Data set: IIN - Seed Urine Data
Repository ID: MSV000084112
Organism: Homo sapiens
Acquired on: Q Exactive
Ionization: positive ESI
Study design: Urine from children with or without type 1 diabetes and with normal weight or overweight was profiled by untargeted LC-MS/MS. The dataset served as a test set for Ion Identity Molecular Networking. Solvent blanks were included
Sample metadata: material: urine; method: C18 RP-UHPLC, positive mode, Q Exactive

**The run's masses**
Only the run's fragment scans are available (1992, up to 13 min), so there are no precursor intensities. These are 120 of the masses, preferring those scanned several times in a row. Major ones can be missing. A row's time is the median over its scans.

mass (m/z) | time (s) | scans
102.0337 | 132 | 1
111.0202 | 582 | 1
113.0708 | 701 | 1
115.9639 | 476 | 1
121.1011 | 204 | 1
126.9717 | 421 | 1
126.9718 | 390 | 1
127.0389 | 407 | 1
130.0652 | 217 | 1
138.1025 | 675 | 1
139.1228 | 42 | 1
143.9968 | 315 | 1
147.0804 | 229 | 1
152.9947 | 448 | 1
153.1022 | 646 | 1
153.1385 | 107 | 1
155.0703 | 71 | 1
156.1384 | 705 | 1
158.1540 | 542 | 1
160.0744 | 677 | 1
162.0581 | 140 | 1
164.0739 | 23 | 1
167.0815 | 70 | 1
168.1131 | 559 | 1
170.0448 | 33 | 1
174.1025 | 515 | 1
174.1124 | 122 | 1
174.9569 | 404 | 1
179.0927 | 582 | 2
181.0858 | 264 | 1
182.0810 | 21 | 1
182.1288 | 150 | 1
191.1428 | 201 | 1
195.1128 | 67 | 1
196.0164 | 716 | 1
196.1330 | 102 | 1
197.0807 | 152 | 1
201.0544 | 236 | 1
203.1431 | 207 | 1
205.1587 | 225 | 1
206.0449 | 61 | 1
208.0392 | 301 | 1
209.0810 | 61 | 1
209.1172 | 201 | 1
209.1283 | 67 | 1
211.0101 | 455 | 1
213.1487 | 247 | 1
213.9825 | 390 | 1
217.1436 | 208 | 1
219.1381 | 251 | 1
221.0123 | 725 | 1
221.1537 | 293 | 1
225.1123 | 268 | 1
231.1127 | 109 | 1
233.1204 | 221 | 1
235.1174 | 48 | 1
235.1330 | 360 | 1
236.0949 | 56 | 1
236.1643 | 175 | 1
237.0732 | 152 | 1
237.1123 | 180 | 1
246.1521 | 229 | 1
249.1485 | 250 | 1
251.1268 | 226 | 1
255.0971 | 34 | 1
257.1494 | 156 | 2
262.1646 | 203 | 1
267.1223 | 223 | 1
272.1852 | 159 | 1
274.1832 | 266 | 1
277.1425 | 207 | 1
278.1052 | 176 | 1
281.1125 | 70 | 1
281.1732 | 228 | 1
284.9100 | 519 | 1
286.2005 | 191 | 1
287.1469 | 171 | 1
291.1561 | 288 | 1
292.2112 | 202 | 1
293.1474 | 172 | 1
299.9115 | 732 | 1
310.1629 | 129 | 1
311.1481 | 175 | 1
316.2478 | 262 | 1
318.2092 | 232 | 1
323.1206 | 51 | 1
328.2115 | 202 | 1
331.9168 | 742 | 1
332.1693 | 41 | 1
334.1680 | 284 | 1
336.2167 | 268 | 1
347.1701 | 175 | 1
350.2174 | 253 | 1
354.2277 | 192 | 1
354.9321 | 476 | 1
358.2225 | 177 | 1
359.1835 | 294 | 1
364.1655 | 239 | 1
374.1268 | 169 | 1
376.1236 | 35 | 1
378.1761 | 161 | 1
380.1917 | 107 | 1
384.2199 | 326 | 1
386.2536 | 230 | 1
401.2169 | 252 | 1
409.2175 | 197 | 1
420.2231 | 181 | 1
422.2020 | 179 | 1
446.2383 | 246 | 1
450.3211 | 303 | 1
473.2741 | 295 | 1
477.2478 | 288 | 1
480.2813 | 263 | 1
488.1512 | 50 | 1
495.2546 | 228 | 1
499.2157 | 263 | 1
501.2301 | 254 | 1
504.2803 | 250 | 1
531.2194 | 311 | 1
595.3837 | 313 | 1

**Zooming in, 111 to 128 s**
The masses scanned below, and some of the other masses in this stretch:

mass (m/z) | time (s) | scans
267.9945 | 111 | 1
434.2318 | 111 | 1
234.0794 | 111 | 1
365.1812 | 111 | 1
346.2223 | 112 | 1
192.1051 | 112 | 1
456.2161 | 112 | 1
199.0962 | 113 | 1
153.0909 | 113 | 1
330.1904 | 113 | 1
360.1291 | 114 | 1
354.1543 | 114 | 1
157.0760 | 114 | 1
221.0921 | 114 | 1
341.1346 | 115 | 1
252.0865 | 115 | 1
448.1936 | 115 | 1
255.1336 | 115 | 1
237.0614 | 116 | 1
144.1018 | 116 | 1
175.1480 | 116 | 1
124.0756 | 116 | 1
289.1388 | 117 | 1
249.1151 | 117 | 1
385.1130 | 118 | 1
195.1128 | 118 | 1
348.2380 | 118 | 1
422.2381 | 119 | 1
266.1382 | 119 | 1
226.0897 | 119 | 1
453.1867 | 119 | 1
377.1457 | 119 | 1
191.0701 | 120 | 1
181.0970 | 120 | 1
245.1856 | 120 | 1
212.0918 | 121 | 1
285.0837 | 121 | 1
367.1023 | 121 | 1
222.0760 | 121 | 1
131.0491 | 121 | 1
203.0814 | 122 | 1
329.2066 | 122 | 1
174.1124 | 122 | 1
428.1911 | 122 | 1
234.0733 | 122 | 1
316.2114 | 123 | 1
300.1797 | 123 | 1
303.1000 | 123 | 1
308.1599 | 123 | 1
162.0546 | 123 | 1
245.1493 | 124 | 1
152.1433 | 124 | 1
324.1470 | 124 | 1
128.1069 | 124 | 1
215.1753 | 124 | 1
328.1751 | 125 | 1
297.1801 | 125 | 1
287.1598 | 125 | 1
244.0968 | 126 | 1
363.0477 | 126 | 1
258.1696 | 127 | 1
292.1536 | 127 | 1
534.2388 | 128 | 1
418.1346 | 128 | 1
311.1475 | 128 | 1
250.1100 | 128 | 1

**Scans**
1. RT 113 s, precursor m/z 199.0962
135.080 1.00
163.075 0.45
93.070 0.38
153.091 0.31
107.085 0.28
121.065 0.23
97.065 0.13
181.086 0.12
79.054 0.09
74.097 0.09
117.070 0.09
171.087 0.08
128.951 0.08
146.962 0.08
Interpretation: The ion is C10H15O4+.
Peaks:
181.086: C10H13O3+ (loss of H2O)
163.075: C10H11O2+ (loss of 2 H2O)
153.091: C9H13O2+ (loss of CH2O2)
135.080: C9H11O+ (loss of CH2O2 + H2O)
121.065: C8H9O+ (loss of C2H6O3)
117.070: C9H9+
107.085: C8H11+ (loss of C2H4O4)
97.065: C6H9O+ (loss of C4H6O3)
93.070: C7H9+ (loss of C3H6O4)
79.054: C6H7+ (loss of C4H8O4)

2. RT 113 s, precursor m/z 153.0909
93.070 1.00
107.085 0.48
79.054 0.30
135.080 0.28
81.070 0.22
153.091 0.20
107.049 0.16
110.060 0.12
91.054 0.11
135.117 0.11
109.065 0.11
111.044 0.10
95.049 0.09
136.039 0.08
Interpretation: The ion is C9H13O2+.
Peaks:
153.091: precursor
135.080: C9H11O+ (loss of H2O)
111.044: C6H7O2+ (loss of C3H6)
109.065: C7H9O+ (loss of C2H4O)
107.085: C8H11+ (loss of CH2O2)
107.049: C7H7O+ (loss of C2H6O)
95.049: C6H7O+ (loss of C3H6O)
93.070: C7H9+ (loss of C2H4O2)
91.054: C7H7+ (loss of C2H6O2)
81.070: C6H9+ (loss of C3H4O2)
79.054: C6H7+ (loss of C3H6O2)

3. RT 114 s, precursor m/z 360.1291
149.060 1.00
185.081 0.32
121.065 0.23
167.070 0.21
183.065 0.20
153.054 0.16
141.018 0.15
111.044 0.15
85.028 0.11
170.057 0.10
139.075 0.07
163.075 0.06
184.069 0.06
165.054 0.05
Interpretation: Likely formula C15H18O9 ([M+NH4]+, ion C15H22NO9+).
Ranked candidates for C15H18O9 [M+NH4]+:
O=C(CCc1cccc(O)c1)OC1OC(C(=O)O)C(O)C(O)C1O: 10%
something else: 90%
Peaks:
185.081: C9H13O4+ (loss of C6H9NO5)
183.065: C9H11O4+ (loss of C6H11NO5)
170.057: C8H10O4+•
167.070: C9H11O3+ (loss of C6H11NO6)
165.054: C9H9O3+ (loss of C6H13NO6)
163.075: C10H11O2+ (loss of C5H11NO7)
153.054: C8H9O3+
149.060: C9H9O2+
141.018: C6H5O4+
139.075: C8H11O2+
121.065: C8H9O+
111.044: C6H7O2+
85.028: C4H5O2+

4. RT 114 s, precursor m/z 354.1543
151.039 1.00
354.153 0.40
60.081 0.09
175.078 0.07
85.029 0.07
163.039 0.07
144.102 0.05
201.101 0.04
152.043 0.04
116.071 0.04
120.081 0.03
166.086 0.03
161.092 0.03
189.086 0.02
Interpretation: The ion is C17H24NO7+.
Peaks:
354.153: precursor
163.039: C9H7O3+ (loss of C8H17NO4)
151.039: C8H7O3+
144.102: C7H14NO2+
85.029: C4H5O2+
60.081: C3H10N+

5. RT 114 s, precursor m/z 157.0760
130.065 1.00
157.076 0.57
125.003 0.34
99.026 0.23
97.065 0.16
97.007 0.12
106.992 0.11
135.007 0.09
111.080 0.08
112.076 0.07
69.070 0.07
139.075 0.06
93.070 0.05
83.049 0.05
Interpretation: Ion formula probably C10H9N2+. Possibly formed in the source.
Peaks:
157.076: precursor
130.065: C9H8N+ (loss of HCN)

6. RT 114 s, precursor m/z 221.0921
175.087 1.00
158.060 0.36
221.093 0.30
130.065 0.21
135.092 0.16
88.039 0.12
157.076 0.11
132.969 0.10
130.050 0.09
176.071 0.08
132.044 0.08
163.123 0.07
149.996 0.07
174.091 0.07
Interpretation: The ion is C11H13N2O3+.
Peaks:
221.093: precursor
176.071: C10H10NO2+ (loss of CH3NO)
175.087: C10H11N2O+ (loss of CH2O2)
158.060: C10H8NO+ (loss of CH5NO2)
157.076: C10H9N2+ (loss of CH2O2 + H2O)
135.092: C8H11N2+ (loss of C3H2O3)
132.044: C8H6NO+ (loss of C3H7NO2)
130.065: C9H8N+ (loss of C2H5NO3)
130.050: C5H8NO3+ (loss of C6H5N)
88.039: C3H6NO2+ (loss of C8H7NO)

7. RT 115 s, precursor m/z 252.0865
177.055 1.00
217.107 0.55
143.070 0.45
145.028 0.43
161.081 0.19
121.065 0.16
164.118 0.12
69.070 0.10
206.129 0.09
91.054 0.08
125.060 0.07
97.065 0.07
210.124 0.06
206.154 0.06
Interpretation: The ion is C12H14NO5+.
Peaks:
177.055: C10H9O3+ (loss of C2H5NO2)
145.028: C9H5O2+ (loss of C3H9NO3)
143.070: C7H11O3+ (loss of C5H3NO2)
125.060: C7H9O2+ (loss of C5H5NO3)
121.065: C8H9O+ (loss of C4H5NO4)
97.065: C6H9O+ (loss of C6H5NO4)
91.054: C7H7+ (loss of C5H7NO5)
69.070: C5H9+ (loss of C7H5NO5)

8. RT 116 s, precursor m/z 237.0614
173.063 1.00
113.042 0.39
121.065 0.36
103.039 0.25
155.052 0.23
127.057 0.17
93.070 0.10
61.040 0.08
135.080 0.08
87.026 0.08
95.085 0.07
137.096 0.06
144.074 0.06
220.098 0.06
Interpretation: Ranked ion formulas (unconfirmed): C9H17O3S2+ 0.81. If right, neutral C9H16O3S2, [M+H]+. If C9H17O3S2+: fragments: 173.063 C8H13O2S+, 155.052 C8H11OS+, 137.096 C9H13O+, 135.080 C9H11O+, 127.057 C7H11S+, 121.065 C8H9O+, 113.042 C6H9S+, 103.039 C4H7O3+, 95.085 C7H11+, 93.070 C7H9+, 87.026 C4H7S+. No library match.

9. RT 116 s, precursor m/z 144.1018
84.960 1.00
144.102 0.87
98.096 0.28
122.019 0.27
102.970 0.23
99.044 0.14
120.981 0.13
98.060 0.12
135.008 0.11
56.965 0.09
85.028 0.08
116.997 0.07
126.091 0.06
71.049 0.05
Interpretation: Ion formula probably C7H14NO2+. Much of the strong signal is not assigned to this ion.

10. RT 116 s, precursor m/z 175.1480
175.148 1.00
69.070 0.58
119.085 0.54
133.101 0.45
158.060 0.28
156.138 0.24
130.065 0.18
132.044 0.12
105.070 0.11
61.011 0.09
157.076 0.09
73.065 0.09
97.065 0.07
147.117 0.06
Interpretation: The ion is C13H19+.
Peaks:
175.148: precursor
147.117: C11H15+ (loss of C2H4)
133.101: C10H13+ (loss of C3H6)
119.085: C9H11+ (loss of C4H8)
105.070: C8H9+ (loss of C5H10)
69.070: C5H9+ (loss of C8H10)

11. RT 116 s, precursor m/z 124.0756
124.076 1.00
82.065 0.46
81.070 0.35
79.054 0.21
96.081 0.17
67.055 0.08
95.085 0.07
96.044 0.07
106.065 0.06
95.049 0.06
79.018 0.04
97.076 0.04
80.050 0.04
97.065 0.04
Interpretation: The ion is C7H10NO+.
Peaks:
124.076: precursor
106.065: C7H8N+ (loss of H2O)
97.065: C6H9O+ (loss of HCN)
96.081: C6H10N+ (loss of CO)
96.044: C5H6NO+ (loss of C2H4)
95.049: C6H7O+ (loss of CH3N)
82.065: C5H8N+ (loss of C2H2O)
81.070: C6H9+ (loss of HNCO)
80.050: C5H6N+ (loss of C2H4O)
79.054: C6H7+ (loss of CH3NO)
79.018: C5H3O+ (loss of C2H7N)
67.055: C5H7+ (loss of C2H3NO)

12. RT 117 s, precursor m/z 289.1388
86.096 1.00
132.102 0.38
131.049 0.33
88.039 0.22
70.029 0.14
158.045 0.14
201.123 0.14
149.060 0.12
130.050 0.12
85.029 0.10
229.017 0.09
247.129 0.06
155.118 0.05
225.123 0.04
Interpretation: Likely formula C12H20N2O6 ([M+H]+, ion C12H21N2O6+).
Peaks:
247.129: C10H19N2O5+ (loss of C2H2O)
225.123: C11H17N2O3+ (loss of CH2O2 + H2O)
201.123: C9H17N2O3+ (loss of C3H4O3)
158.045: C6H8NO4+ (loss of C6H13NO2)
155.118: C8H15N2O+ (loss of C4H6O5)
149.060: C9H9O2+
132.102: C6H14NO2+ (loss of C6H7NO4)
131.049: C9H7O+
130.050: C5H8NO3+ (loss of C7H13NO3)
88.039: C3H6NO2+
86.096: C5H12N+
85.029: C4H5O2+
70.029: C3H4NO+

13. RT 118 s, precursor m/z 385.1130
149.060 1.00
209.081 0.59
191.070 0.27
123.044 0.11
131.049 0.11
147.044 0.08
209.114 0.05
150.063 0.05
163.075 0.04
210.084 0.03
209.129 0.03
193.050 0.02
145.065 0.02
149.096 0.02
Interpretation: The ion is C17H21O10+.
Peaks:
209.081: C11H13O4+ (loss of C6H8O6)
191.070: C11H11O3+ (loss of C6H10O7)
149.060: C9H9O2+
147.044: C9H7O2+
131.049: C9H7O+
123.044: C7H7O2+

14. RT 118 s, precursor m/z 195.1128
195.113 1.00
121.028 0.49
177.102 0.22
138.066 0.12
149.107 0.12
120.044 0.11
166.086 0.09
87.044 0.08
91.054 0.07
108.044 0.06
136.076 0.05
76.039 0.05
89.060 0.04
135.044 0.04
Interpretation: The ion is C10H15N2O2+.
Peaks:
195.113: precursor
177.102: C10H13N2O+ (loss of H2O)
166.086: C9H12NO2+ (loss of CH3N)
149.107: C9H13N2+ (loss of CH2O2)
136.076: C8H10NO+ (loss of C2H5NO)
135.044: C8H7O2+ (loss of C2H8N2)
121.028: C7H5O2+ (loss of C3H10N2)
120.044: C7H6NO+ (loss of C3H9NO)
108.044: C6H6NO+ (loss of C4H9NO)
91.054: C7H7+ (loss of C3H8N2O2)
87.044: C4H7O2+ (loss of C6H8N2)
76.039: C2H6NO2+ (loss of C8H9N)

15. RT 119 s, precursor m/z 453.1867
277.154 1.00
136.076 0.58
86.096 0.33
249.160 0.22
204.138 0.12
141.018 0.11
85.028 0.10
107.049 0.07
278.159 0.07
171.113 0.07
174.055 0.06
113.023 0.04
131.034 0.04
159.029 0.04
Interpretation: Likely formula C21H28N2O9 ([M+H]+, ion C21H29N2O9+). Likely class: Organooxygen compounds.
Ranked candidates for C21H28N2O9 [M+H]+:
CC(C)CC1NC(=O)C(Cc2ccc(OC3OC(C(=O)O)C(O)C(O)C3O)cc2)NC1=O (in silico): 16%
CCC(C)C1NC(=O)C(Cc2ccc(OC3OC(C(=O)O)C(O)C(O)C3O)cc2)NC1=O (in silico): 5%
something else: 79%
Peaks:
277.154: C15H21N2O3+ (loss of C6H8O6)
249.160: C14H21N2O2+
204.138: C13H18NO+
174.055: C10H8NO2+
171.113: C8H15N2O2+
141.018: C6H5O4+
136.076: C8H10NO+
131.034: C5H7O4+
113.023: C5H5O3+
107.049: C7H7O+
86.096: C5H12N+
85.028: C4H5O2+

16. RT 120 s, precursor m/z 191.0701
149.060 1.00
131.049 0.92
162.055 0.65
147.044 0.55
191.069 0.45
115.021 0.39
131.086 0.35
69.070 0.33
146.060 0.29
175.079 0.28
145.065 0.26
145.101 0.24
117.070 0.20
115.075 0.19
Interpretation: The ion is C11H11O3+.
Peaks:
191.069: precursor
149.060: C9H9O2+ (loss of C2H2O)
147.044: C9H7O2+ (loss of C2H4O)
145.065: C10H9O+ (loss of CH2O2)
131.049: C9H7O+ (loss of C2H4O2)
117.070: C9H9+ (loss of C2H2O3)

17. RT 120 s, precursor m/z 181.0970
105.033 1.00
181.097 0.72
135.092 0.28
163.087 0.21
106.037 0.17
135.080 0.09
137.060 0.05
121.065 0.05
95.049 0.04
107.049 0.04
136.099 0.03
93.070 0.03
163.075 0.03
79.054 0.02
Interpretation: The ion is C9H13N2O2+.
Peaks:
181.097: precursor
163.087: C9H11N2O+ (loss of H2O)
137.060: C8H9O2+ (loss of CH4N2)
135.092: C8H11N2+ (loss of CH2O2)
121.065: C8H9O+ (loss of CH4N2O)
107.049: C7H7O+ (loss of C2H6N2O)
105.033: C7H5O+ (loss of C2H8N2O)
95.049: C6H7O+ (loss of C3H6N2O)

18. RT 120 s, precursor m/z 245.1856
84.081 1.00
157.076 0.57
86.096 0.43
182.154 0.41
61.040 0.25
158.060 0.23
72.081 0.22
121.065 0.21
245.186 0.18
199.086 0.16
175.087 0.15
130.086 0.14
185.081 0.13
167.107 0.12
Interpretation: Likely formula C12H24N2O3 ([M+H]+, ion C12H25N2O3+).
Peaks:
245.186: precursor
182.154: C11H20NO+ (loss of CH5NO2)
167.107: C10H15O2+
130.086: C6H12NO2+ (loss of C6H13NO)
121.065: C8H9O+
86.096: C5H12N+ (loss of C7H13NO3)
84.081: C5H10N+ (loss of C7H15NO3)
72.081: C4H10N+ (loss of C8H15NO3)

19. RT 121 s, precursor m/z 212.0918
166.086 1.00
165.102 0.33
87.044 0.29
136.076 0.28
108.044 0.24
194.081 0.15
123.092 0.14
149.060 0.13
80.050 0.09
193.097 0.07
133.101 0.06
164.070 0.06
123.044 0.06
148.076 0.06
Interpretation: Likely formula C10H13NO4 ([M+H]+, ion C10H14NO4+).
Ranked candidates for C10H13NO4 [M+H]+:
methyldopa, CC(N)(Cc1ccc(O)c(O)c1)C(=O)O: 17%
5-hydroxy-3-methyl-tyrosine, Cc1cc(CC(N)C(=O)O)cc(O)c1O: 3%
something else: 80%
Peaks:
194.081: C10H12NO3+ (loss of H2O)
166.086: C9H12NO2+ (loss of CH2O2)
164.070: C9H10NO2+ (loss of CH4O2)
149.060: C9H9O2+ (loss of CH5NO2)
148.076: C9H10NO+ (loss of CH2O2 + H2O)
136.076: C8H10NO+ (loss of C2H4O3)
123.044: C7H7O2+ (loss of C3H7NO2)
108.044: C6H6NO+ (loss of C4H8O3)
87.044: C4H7O2+ (loss of C6H7NO2)
80.050: C5H6N+ (loss of C5H8O4)

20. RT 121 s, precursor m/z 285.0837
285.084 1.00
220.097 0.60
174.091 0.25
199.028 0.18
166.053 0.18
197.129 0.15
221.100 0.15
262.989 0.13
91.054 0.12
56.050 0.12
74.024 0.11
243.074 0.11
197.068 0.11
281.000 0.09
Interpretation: Reads as metal adduct ion.

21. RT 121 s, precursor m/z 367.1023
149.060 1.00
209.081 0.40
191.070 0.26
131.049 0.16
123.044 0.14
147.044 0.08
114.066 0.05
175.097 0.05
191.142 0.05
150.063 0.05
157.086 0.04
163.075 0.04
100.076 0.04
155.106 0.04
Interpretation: Ion formula probably C17H19O9+.
Peaks:
209.081: C11H13O4+ (loss of C6H6O5)
191.070: C11H11O3+ (loss of C6H8O6)
157.086: C8H13O3+
149.060: C9H9O2+
147.044: C9H7O2+
131.049: C9H7O+
123.044: C7H7O2+

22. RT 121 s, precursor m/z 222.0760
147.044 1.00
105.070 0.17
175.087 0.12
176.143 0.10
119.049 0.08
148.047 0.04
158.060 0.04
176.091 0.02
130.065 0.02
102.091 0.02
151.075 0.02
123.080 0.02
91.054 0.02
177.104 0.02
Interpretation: The ion is C11H12NO4+.
Peaks:
147.044: C9H7O2+ (loss of C2H5NO2)
119.049: C8H7O+ (loss of C3H5NO3)
105.070: C8H9+ (loss of C3H3NO4)

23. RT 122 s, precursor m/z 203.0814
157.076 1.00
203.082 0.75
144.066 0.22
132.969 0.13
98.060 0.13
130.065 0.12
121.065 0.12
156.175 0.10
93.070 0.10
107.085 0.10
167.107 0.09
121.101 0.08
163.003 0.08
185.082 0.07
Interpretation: Likely formula C11H10N2O2 ([M+H]+, ion C11H11N2O2+).
Peaks:
203.082: precursor
157.076: C10H9N2+ (loss of CH2O2)
130.065: C9H8N+ (loss of C2H3NO2)
121.065: C8H9O+ (loss of C3H2N2O)
107.085: C8H11+ (loss of C3N2O2)
98.060: C5H8NO+ (loss of C6H3NO)
93.070: C7H9+ (loss of C4H2N2O2)

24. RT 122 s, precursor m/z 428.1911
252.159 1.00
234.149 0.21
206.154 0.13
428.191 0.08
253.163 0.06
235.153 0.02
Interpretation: Ion formula probably C20H30NO9+.
Peaks:
428.191: precursor
252.159: C14H22NO3+ (loss of C6H8O6)
234.149: C14H20NO2+ (loss of C6H10O7)
206.154: C13H20NO+

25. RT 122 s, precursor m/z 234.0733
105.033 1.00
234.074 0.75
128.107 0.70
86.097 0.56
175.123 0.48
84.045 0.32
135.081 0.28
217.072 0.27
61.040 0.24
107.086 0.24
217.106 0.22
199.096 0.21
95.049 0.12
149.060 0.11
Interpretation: Appears at about the same time as scan 19, and the two masses fit one molecule, C10H13NO4, as [M+H]+ there and [M+Na]+ here. So this ion is probably C10H13NNaO4+.

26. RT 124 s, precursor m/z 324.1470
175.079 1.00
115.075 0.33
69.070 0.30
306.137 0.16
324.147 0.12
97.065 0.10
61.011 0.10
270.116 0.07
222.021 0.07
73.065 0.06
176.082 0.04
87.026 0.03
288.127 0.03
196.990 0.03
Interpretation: Best formula C13H25NO6S as [M+H]+; not identified further.
Peaks:
324.147: precursor
306.137: C13H24NO5S+ (loss of H2O)
270.116: C13H20NO3S+ (loss of 3 H2O)
175.079: C8H15O2S+ (loss of C5H11NO4)
115.075: C6H11O2+
97.065: C6H9O+
73.065: C4H9O+
69.070: C5H9+
61.011: C2H5S+

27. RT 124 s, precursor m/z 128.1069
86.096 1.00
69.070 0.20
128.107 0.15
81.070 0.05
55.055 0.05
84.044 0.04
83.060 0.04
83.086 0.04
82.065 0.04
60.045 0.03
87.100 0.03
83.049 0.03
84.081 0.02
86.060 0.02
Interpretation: The ion is C7H14NO+.
Ranked candidates:
3-Amino-5-methylhexanoic acid, CC(C)CC(N)CC(=O)O as [M+H-H2O]+: 24%
4-butylazetidin-2-one, CCCCC1CC(=O)N1 as [M+H]+: 5%
3-Amino-4-methylhexanoic acid, CCC(C)C(N)CC(=O)O as [M+H-H2O]+: 4%
4-(2-methylpropyl)azetidin-2-one, CC(C)CC1CC(=O)N1 as [M+H]+: 3%
something else: 64%
Peaks:
128.107: precursor
86.096: C5H12N+ (loss of C2H2O)
84.044: C4H6NO+ (loss of C3H8)
83.086: C6H11+ (loss of CH3NO)
81.070: C6H9+ (loss of CH5NO)
69.070: C5H9+ (loss of C2H5NO)
55.055: C4H7+ (loss of C3H7NO)

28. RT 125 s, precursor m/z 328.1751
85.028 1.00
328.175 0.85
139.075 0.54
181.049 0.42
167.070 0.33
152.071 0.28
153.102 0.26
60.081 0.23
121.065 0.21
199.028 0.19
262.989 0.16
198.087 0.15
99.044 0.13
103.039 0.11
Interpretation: Likely formula C16H25NO6 ([M+H]+, ion C16H26NO6+).
Peaks:
328.175: precursor
181.049: C9H9O4+ (loss of C7H17NO2)
167.070: C9H11O3+ (loss of C7H15NO3)
152.071: C8H10NO2+ (loss of C8H16O4)
139.075: C8H11O2+ (loss of C8H15NO4)
121.065: C8H9O+
103.039: C4H7O3+
99.044: C5H7O2+
85.028: C4H5O2+
60.081: C3H10N+

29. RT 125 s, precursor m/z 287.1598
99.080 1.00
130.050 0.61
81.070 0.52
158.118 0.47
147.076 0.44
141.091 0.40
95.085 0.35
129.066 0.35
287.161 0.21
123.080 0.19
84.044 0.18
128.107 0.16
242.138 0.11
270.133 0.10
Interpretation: Likely formula C13H22N2O5 ([M+H]+, ion C13H23N2O5+).
Peaks:
287.161: precursor
270.133: C13H20NO5+ (loss of NH3)
242.138: C12H20NO4+ (loss of CH3NO)
158.118: C8H16NO2+ (loss of C5H7NO3)
147.076: C5H11N2O3+ (loss of C8H12O2)
141.091: C8H13O2+ (loss of C5H10N2O3)
130.050: C5H8NO3+ (loss of C8H15NO2)
129.066: C5H9N2O2+ (loss of C8H14O3)
128.107: C7H14NO+ (loss of C6H9NO4)
123.080: C8H11O+ (loss of C5H12N2O4)
99.080: C6H11O+ (loss of C7H12N2O4)
95.085: C7H11+ (loss of C6H12N2O5)
84.044: C4H6NO+
81.070: C6H9+

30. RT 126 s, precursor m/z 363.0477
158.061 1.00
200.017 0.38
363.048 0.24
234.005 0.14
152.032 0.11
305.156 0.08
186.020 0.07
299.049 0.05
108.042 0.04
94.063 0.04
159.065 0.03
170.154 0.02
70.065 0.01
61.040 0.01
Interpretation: Likely Thujan-3-ol, CC(=O)NC(CSC(S)=NCCCC[S+](C)[O-])C(=O)O (C11H20N2O4S3, [M+Na]+).
Ranked candidates for C11H20N2O4S3 [M+Na]+:
Thujan-3-ol, CC(=O)NC(CSC(S)=NCCCC[S+](C)[O-])C(=O)O: 74%
something else: 26%
Peaks:
363.048: precursor
299.049: C10H16N2NaO3S2+ (loss of CH4OS)
234.005: C6H13NNaOS3+ (loss of C5H7NO3)
200.017: C6H11NNaOS2+ (loss of C5H9NO3S)
152.032: C5H7NNaO3+

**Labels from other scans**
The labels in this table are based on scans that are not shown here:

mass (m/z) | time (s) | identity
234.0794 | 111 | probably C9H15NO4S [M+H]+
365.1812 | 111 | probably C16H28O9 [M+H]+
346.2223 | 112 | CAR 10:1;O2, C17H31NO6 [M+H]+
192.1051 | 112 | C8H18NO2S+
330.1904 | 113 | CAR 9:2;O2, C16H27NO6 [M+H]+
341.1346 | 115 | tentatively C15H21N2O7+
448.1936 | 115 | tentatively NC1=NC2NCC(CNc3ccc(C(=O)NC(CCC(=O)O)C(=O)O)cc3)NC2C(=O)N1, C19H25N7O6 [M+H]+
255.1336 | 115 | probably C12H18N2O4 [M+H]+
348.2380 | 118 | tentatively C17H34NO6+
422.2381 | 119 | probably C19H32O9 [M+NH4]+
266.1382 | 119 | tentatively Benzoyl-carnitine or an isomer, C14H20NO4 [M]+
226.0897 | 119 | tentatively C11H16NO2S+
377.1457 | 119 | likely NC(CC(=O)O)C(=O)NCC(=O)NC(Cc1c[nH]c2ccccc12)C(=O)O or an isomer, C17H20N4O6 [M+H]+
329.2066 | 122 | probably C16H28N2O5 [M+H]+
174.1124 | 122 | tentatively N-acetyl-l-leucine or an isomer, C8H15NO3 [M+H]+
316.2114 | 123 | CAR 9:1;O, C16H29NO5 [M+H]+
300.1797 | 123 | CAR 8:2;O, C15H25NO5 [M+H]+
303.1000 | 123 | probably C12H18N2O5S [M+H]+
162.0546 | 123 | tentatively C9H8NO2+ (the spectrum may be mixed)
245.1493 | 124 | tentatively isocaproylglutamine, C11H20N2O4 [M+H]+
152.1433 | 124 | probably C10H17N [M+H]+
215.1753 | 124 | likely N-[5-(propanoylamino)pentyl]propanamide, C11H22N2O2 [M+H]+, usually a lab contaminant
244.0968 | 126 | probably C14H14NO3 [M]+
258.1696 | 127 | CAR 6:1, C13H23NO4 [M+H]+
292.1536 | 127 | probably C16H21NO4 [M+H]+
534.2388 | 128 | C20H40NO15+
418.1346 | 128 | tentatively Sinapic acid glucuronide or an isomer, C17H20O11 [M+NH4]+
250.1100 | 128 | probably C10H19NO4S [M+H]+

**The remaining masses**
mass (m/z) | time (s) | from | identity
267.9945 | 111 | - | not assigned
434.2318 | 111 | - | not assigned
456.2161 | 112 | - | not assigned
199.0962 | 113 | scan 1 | C10H15O4+
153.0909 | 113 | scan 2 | C9H13O2+
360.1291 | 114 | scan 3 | probably C15H18O9 [M+NH4]+
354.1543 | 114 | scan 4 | C17H24NO7+
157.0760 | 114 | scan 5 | tentatively C10H9N2+
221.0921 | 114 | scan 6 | C11H13N2O3+
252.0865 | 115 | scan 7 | C12H14NO5+
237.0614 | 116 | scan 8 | not assigned
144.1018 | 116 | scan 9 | tentatively C7H14NO2+ (the spectrum may be mixed)
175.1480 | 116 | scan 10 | C13H19+
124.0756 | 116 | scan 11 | C7H10NO+
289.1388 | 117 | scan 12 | probably C12H20N2O6 [M+H]+
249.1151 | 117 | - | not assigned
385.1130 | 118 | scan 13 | C17H21O10+
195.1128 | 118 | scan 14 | C10H15N2O2+
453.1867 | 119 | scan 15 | probably C21H28N2O9 [M+H]+
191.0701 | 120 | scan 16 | C11H11O3+
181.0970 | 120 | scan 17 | C9H13N2O2+
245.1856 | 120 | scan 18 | probably C12H24N2O3 [M+H]+
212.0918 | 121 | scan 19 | probably C10H13NO4 [M+H]+
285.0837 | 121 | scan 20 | probably a metal adduct ion
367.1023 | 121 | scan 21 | tentatively C17H19O9+
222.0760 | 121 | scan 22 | C11H12NO4+
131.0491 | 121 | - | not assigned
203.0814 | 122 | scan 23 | probably C11H10N2O2 [M+H]+
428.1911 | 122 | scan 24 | tentatively C20H30NO9+
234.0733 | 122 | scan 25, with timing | probably [M+Na]+ of the molecule that gives 212.0918 (C10H13NO4)
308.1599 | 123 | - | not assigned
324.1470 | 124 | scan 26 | probably C13H25NO6S [M+H]+
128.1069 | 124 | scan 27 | C7H14NO+
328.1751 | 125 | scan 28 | probably C16H25NO6 [M+H]+
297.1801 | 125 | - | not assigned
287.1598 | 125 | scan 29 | probably C13H22N2O5 [M+H]+
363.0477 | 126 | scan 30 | likely Thujan-3-ol, C11H20N2O4S3 [M+Na]+
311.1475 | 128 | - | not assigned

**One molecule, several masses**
- At 121 s, 2 masses probably come from one molecule, C10H13NO4: 212.0918 [M+H]+ and 234.0733 [M+Na]+.